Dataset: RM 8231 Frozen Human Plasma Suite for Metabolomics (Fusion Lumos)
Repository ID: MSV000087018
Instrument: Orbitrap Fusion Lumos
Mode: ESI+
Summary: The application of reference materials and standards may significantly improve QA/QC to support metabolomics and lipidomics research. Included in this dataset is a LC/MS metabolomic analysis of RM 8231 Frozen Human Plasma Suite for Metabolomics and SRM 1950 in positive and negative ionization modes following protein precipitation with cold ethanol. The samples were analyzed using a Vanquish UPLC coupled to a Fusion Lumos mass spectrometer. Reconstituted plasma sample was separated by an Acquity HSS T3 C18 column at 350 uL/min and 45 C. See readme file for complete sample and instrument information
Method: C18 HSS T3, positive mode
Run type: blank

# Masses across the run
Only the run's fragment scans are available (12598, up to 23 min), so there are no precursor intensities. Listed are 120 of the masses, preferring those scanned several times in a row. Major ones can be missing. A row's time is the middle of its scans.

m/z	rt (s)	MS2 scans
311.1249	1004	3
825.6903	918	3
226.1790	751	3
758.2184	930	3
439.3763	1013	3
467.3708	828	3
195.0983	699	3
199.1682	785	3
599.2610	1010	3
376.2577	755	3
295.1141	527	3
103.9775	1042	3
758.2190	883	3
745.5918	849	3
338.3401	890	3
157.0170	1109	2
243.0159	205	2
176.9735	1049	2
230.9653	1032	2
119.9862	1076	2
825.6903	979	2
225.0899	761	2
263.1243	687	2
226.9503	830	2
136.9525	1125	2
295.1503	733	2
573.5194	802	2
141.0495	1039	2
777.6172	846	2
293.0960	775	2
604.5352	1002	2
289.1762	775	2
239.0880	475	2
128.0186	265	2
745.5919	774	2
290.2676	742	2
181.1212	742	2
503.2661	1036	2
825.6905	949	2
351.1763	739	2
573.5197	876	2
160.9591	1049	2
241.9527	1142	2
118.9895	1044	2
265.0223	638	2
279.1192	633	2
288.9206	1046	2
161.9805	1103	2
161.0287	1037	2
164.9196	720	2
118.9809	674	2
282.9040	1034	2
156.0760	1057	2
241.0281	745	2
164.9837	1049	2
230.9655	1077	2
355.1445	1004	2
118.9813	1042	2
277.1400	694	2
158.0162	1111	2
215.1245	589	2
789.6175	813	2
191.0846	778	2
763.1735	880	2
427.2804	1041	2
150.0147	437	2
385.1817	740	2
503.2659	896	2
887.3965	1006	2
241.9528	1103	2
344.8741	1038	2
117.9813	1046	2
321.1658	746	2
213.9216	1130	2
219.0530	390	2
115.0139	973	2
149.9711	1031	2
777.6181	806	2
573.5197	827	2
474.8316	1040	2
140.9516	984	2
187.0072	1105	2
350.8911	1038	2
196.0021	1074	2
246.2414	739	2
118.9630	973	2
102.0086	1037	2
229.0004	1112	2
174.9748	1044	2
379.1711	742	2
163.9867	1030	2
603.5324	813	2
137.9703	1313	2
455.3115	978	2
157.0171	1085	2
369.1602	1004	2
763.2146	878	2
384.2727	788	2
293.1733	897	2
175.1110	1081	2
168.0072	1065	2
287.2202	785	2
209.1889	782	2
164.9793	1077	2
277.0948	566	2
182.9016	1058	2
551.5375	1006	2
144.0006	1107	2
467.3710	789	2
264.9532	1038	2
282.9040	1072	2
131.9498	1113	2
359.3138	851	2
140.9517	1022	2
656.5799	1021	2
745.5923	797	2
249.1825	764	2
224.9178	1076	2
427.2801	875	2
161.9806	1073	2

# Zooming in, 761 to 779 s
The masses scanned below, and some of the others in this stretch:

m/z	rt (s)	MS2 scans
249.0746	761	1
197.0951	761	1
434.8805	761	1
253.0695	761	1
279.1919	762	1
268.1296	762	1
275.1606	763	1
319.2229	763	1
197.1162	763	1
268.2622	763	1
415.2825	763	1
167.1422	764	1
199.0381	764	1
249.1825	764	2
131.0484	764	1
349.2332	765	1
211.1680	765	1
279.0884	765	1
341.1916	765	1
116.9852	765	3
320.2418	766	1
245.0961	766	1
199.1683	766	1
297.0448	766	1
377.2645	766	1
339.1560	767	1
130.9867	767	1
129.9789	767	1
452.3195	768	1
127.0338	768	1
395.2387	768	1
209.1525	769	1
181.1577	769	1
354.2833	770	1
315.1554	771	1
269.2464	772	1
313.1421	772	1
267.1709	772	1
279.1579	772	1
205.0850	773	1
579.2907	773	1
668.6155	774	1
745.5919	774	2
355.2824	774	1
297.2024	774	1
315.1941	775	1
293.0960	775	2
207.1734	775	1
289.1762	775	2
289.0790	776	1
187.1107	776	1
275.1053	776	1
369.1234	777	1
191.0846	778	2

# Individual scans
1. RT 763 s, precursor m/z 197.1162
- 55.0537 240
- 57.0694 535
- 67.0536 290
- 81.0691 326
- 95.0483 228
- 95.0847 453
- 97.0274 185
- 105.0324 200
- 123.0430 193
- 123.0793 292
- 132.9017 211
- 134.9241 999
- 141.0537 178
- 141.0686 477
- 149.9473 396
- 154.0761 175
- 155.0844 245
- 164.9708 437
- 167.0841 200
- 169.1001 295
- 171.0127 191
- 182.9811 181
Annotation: Composition C11H17O3+; not identified further.

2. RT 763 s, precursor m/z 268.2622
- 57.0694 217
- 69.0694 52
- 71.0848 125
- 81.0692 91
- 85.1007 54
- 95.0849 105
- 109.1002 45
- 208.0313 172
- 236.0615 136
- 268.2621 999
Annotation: Composition C17H34NO+; not identified further. Estimated probability 0.96.
Fragment ions: 268.2621 C17H34NO+ precursor; 109.1002 C8H13+; 95.0849 C7H11+; 85.1007 C6H13+; 81.0692 C6H9+; 71.0848 C5H11+; 69.0694 C5H9+; 57.0694 C4H9+

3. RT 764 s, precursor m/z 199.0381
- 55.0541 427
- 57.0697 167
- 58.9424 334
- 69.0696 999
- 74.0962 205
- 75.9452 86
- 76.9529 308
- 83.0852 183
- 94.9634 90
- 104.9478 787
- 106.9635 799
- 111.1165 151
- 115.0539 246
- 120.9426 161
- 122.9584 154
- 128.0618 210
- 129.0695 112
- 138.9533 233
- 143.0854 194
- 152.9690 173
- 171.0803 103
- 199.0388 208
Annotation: Small ions: 115.0539 C9H7+, 57.0697 C4H9+, 55.0541 C4H7+.

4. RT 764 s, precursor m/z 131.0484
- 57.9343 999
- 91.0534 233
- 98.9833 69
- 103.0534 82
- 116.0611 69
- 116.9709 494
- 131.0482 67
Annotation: Composition C9H7O+; not identified further. Possibly formed in the source. Some main peaks are unassigned, so the spectrum may be mixed.

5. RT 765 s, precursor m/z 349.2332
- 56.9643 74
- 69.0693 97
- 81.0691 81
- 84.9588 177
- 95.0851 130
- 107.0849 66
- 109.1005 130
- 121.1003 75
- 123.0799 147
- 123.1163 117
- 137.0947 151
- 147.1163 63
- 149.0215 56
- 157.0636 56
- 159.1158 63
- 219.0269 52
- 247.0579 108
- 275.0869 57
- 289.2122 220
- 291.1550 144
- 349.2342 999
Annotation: Composition C19H34NaO4+; not identified further. Another ion of the same compound would help confirm this. Estimated probability 0.96.
Fragment ions: 349.2342 C19H34NaO4+ precursor; 291.1550 C15H24NaO4+ (loss of C4H10); 289.2122 C17H30NaO2+ (loss of C2H4O2); 159.1158 C12H15+; 147.1163 C11H15+; 137.0947 C9H13O+; 123.1163 C9H15+; 123.0799 C8H11O+; 121.1003 C9H13+; 109.1005 C8H13+; 107.0849 C8H11+; 95.0851 C7H11+; 81.0691 C6H9+; 69.0693 C5H9+

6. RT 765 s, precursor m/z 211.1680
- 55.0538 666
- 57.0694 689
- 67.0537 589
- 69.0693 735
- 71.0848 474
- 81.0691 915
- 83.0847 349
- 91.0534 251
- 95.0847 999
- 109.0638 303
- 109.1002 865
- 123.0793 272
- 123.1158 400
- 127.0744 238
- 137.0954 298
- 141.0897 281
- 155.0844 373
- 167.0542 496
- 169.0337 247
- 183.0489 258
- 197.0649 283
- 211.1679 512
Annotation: Likely formula C13H22O2 ([M+H]+, ion C13H23O2+). Estimated probability 0.84.
Fragment ions: 211.1679 C13H23O2+ precursor; 141.0897 C8H13O2+ (loss of C5H10); 137.0954 C9H13O+ (loss of C4H10O); 127.0744 C7H11O2+ (loss of C6H12); 123.1158 C9H15+ (loss of C4H8O2); 123.0793 C8H11O+ (loss of C5H12O); 109.1002 C8H13+; 109.0638 C7H9O+; 95.0847 C7H11+; 91.0534 C7H7+; 83.0847 C6H11+; 81.0691 C6H9+; 71.0848 C5H11+; 69.0693 C5H9+; 67.0537 C5H7+; 57.0694 C4H9+; 55.0538 C4H7+

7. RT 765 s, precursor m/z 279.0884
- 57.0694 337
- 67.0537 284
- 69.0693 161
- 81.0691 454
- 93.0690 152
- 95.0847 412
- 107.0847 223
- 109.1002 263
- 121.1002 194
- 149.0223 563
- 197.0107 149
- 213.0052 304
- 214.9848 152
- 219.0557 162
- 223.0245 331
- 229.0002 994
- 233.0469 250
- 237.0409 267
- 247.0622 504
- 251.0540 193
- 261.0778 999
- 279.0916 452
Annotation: Precursor loses H2O to 261.0778, CH4O to 247.0622, C3H6 to 237.0409, C4H8 to 223.0245. Small ions: 121.1002 C9H13+, 109.1002 C8H13+, 107.0847 C8H11+, 95.0847 C7H11+, 93.0690 C7H9+, 81.0691 C6H9+, 69.0693 C5H9+, 67.0537 C5H7+, 57.0694 C4H9+.

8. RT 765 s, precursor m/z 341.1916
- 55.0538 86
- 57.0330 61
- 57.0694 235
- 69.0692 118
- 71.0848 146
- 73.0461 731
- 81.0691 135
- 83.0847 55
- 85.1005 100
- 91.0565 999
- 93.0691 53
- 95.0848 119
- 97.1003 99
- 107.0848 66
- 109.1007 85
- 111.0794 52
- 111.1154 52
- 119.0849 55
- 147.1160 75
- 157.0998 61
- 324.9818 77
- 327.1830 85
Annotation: Small ions: 157.0998 C12H13+, 147.1160 C11H15+, 119.0849 C9H11+, 111.1154 C8H15+, 109.1007 C8H13+, 107.0848 C8H11+, 97.1003 C7H13+, 95.0848 C7H11+, 93.0691 C7H9+, 85.1005 C6H13+, 83.0847 C6H11+, 81.0691 C6H9+, 71.0848 C5H11+, 69.0692 C5H9+, 57.0694 C4H9+, 57.0330 C3H5O+, 55.0538 C4H7+.

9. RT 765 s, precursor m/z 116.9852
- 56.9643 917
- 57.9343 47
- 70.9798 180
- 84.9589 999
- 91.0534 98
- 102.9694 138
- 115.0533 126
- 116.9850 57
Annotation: Reads as inorganic or metal-containing ion. Estimated probability 0.80.

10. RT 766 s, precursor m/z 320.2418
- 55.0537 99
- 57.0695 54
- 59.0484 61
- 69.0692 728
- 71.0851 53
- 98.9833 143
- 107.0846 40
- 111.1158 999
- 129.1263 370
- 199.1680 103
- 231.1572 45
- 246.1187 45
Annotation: Composition C16H34NO5+; not identified further. Estimated probability 0.99.
Fragment ions: 231.1572 C12H23O4+ (loss of C4H11NO); 199.1680 C12H23O2+; 129.1263 C8H17O+; 111.1158 C8H15+; 107.0846 C8H11+; 71.0851 C5H11+; 69.0692 C5H9+; 59.0484 C3H7O+; 57.0695 C4H9+; 55.0537 C4H7+

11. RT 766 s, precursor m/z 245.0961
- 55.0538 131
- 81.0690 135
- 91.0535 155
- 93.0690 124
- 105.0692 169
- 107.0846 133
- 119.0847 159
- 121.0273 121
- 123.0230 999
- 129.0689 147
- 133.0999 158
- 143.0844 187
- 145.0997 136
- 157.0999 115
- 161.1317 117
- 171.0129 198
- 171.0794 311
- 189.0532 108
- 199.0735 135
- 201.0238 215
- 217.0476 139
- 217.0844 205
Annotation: Small ions: 145.0997 C11H13+, 119.0847 C9H11+, 107.0846 C8H11+, 105.0692 C8H9+, 93.0690 C7H9+, 91.0535 C7H7+, 81.0690 C6H9+, 55.0538 C4H7+. Possible markers: 91.0535 (benzyl or tropylium).

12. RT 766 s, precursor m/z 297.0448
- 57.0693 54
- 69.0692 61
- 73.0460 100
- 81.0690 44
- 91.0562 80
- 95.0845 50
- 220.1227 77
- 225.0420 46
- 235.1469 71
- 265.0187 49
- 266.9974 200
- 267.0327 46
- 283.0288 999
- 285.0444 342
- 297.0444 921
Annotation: Ranked ion formulas (unconfirmed): C10H17O6S2+ 0.65; C12H14N2O3PS+ 0.22; C13H14ClN2O2S+ 0.13. The first would be C10H16O6S2 as [M+H]+. If C10H17O6S2+: fragment formulas: 283.0288 C9H15O6S2+, 267.0327 C9H15O5S2+, 266.9974 C8H11O6S2+, 265.0187 C9H13O5S2+, 225.0420 C7H13O6S+, 95.0845 C7H11+, 91.0562 C4H11S+, 81.0690 C6H9+, 69.0692 C5H9+, 57.0693 C4H9+.

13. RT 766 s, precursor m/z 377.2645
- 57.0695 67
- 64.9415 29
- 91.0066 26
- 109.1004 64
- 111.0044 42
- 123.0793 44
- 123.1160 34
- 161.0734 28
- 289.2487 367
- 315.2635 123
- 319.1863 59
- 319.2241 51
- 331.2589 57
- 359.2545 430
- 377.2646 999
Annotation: Likely formula C21H38O4 ([M+Na]+, ion C21H38NaO4+). Estimated probability 0.96.
Fragment ions: 377.2646 C21H38NaO4+ precursor; 359.2545 C21H36NaO3+ (loss of H2O); 331.2589 C20H36NaO2+ (loss of CH2O2); 319.1863 C17H28NaO4+ (loss of C4H10); 315.2635 C20H36NaO+ (loss of CH2O3); 289.2487 C18H34NaO+ (loss of C3H4O3); 123.1160 C9H15+; 123.0793 C8H11O+; 111.0044 C3H4NaO3+; 109.1004 C8H13+; 57.0695 C4H9+
Chance of each structure for C21H38O4 [M+Na]+: Rioprostil, CCCCC(C)(O)CC=CC1C(O)CC(=O)C1CCCCCCCO: 0.12; CCCCC(CC)CC(C)=CC1(CC)CC(CC)C(CC(=O)O)OO1: 0.06; none of these: 0.82

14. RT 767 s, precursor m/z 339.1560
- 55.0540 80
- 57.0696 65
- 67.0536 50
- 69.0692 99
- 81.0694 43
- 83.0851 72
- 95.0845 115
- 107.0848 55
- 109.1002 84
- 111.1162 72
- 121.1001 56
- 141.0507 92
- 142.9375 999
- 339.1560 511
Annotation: Small ions: 121.1001 C9H13+, 111.1162 C8H15+, 109.1002 C8H13+, 107.0848 C8H11+, 95.0845 C7H11+, 83.0851 C6H11+, 69.0692 C5H9+, 57.0696 C4H9+, 55.0540 C4H7+.

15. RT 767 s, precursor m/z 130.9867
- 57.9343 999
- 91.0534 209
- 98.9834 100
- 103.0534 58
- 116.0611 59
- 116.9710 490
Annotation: Reads as inorganic or metal-containing ion. Estimated probability 0.80.

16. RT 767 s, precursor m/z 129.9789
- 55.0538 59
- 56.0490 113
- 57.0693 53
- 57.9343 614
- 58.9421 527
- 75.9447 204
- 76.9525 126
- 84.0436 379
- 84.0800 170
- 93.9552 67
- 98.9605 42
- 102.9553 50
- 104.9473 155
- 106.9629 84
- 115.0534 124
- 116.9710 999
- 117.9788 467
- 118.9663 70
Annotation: Likely nickel adduct ion: NiC3H6NO+. Estimated probability 0.87.

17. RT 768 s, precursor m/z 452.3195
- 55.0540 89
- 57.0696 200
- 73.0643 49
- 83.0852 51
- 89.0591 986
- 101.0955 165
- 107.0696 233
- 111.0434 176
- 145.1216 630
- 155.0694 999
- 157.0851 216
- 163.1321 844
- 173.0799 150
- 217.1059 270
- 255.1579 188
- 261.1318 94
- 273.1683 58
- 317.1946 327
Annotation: [M+NH4]+ of C22H42O8, probably Bis[2-(2-butoxyethoxy)ethyl] hexandioate, CCCCOCCOCCOC(=O)CCCCC(=O)OCCOCCOCCCC. Estimated probability 0.71.
Fragment ions: 217.1059 C10H17O5+; 173.0799 C8H13O4+; 163.1321 C8H19O3+; 157.0851 C8H13O3+; 155.0694 C8H11O3+; 145.1216 C8H17O2+; 111.0434 C6H7O2+; 107.0696 C4H11O3+; 101.0955 C6H13O+; 89.0591 C4H9O2+; 83.0852 C6H11+; 73.0643 C4H9O+; 57.0696 C4H9+; 55.0540 C4H7+
Chance of each structure for C22H42O8 [M+NH4]+: Bis[2-(2-butoxyethoxy)ethyl] hexandioate, CCCCOCCOCCOC(=O)CCCCC(=O)OCCOCCOCCCC: 0.71; bis[2-(2-butoxyethoxy)ethyl] 2-propylpropanedioate, CCCCOCCOCCOC(=O)C(CCC)C(=O)OCCOCCOCCCC: 0.03; none of these: 0.26

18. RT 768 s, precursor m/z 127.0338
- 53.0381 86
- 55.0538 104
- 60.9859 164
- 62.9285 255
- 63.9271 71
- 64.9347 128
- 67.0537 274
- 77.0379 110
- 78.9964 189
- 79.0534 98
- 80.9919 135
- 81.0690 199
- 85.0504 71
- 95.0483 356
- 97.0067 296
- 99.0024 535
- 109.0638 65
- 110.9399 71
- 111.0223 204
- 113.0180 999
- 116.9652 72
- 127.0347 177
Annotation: Precursor loses C2H4 to 99.0024, C2H6O to 80.9919. Small ions: 67.0537 C5H7+, 53.0381 C4H5+.

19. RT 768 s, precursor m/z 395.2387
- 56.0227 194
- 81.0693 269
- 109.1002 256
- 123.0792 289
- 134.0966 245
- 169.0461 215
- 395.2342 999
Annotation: Tentative composition C20H36NaO6+. Estimated probability 0.68.
Fragment ions: 395.2342 C20H36NaO6+ precursor; 169.0461 C6H10NaO4+; 123.0792 C8H11O+; 109.1002 C8H13+; 81.0693 C6H9+
Chance of each structure for C20H36O6 [M+Na]+: 4,7-di(butanoyloxy)octyl butanoate, CCCC(=O)OCCCC(CCC(C)OC(=O)CCC)OC(=O)CCC: 0.20; none of these: 0.80

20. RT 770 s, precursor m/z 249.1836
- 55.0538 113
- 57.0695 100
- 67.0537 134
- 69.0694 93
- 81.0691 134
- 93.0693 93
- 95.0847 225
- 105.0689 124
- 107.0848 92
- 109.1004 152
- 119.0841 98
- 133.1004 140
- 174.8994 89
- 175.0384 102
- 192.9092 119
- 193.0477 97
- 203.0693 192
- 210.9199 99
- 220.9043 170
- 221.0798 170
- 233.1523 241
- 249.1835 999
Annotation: Tentative composition C16H25O2+. Estimated probability 0.84.
Fragment ions: 249.1835 C16H25O2+ precursor; 233.1523 C15H21O2+ (loss of CH4); 133.1004 C10H13+; 119.0841 C9H11+; 109.1004 C8H13+; 107.0848 C8H11+; 105.0689 C8H9+; 95.0847 C7H11+; 93.0693 C7H9+; 81.0691 C6H9+; 69.0694 C5H9+; 67.0537 C5H7+; 57.0695 C4H9+; 55.0538 C4H7+

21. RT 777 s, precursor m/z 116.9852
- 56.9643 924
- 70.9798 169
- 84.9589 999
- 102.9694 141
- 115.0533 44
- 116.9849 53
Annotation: Reads as inorganic or metal-containing ion. Estimated probability 0.80.

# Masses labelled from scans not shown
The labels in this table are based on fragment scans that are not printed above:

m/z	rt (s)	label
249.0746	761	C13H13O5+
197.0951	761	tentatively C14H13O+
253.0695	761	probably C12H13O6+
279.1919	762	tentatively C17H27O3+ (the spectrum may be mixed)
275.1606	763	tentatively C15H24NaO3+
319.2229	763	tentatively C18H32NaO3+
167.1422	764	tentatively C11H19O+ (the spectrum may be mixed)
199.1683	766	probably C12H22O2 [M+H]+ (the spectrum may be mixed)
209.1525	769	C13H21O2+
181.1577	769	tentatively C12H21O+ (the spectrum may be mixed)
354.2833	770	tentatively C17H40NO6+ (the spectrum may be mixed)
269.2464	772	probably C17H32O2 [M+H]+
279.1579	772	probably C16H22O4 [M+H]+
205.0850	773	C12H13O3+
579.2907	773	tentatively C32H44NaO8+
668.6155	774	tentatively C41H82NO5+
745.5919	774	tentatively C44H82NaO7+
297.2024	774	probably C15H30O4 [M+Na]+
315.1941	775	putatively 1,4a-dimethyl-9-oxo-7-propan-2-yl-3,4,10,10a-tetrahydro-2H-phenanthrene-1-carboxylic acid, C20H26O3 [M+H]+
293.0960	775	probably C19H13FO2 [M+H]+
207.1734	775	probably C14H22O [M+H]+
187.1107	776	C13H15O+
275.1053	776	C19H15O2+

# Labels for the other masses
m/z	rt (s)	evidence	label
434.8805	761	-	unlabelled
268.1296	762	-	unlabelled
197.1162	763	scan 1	probably C11H17O3+
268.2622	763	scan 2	C17H34NO+
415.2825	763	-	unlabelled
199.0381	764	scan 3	unlabelled
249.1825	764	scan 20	tentatively C16H25O2+
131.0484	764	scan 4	probably C9H7O+ (the spectrum may be mixed)
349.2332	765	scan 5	probably C19H34NaO4+
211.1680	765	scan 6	probably C13H22O2 [M+H]+
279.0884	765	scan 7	unlabelled
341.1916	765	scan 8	unlabelled
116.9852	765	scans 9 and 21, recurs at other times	probably an inorganic or metal-containing ion (perhaps background, or a peak's tail)
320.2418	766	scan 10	C16H34NO5+
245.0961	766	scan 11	unlabelled
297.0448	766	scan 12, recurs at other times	unlabelled (perhaps background, or a peak's tail)
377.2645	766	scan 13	probably C21H38O4 [M+Na]+
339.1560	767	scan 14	unlabelled
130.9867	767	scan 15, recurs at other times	probably an inorganic or metal-containing ion (perhaps background, or a peak's tail)
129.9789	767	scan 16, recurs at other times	probably a nickel adduct ion (perhaps background, or a peak's tail)
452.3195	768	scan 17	likely Bis[2-(2-butoxyethoxy)ethyl] hexandioate, C22H42O8 [M+NH4]+, usually a lab contaminant
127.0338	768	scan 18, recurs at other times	unlabelled (perhaps background, or a peak's tail)
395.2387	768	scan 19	tentatively C20H36NaO6+
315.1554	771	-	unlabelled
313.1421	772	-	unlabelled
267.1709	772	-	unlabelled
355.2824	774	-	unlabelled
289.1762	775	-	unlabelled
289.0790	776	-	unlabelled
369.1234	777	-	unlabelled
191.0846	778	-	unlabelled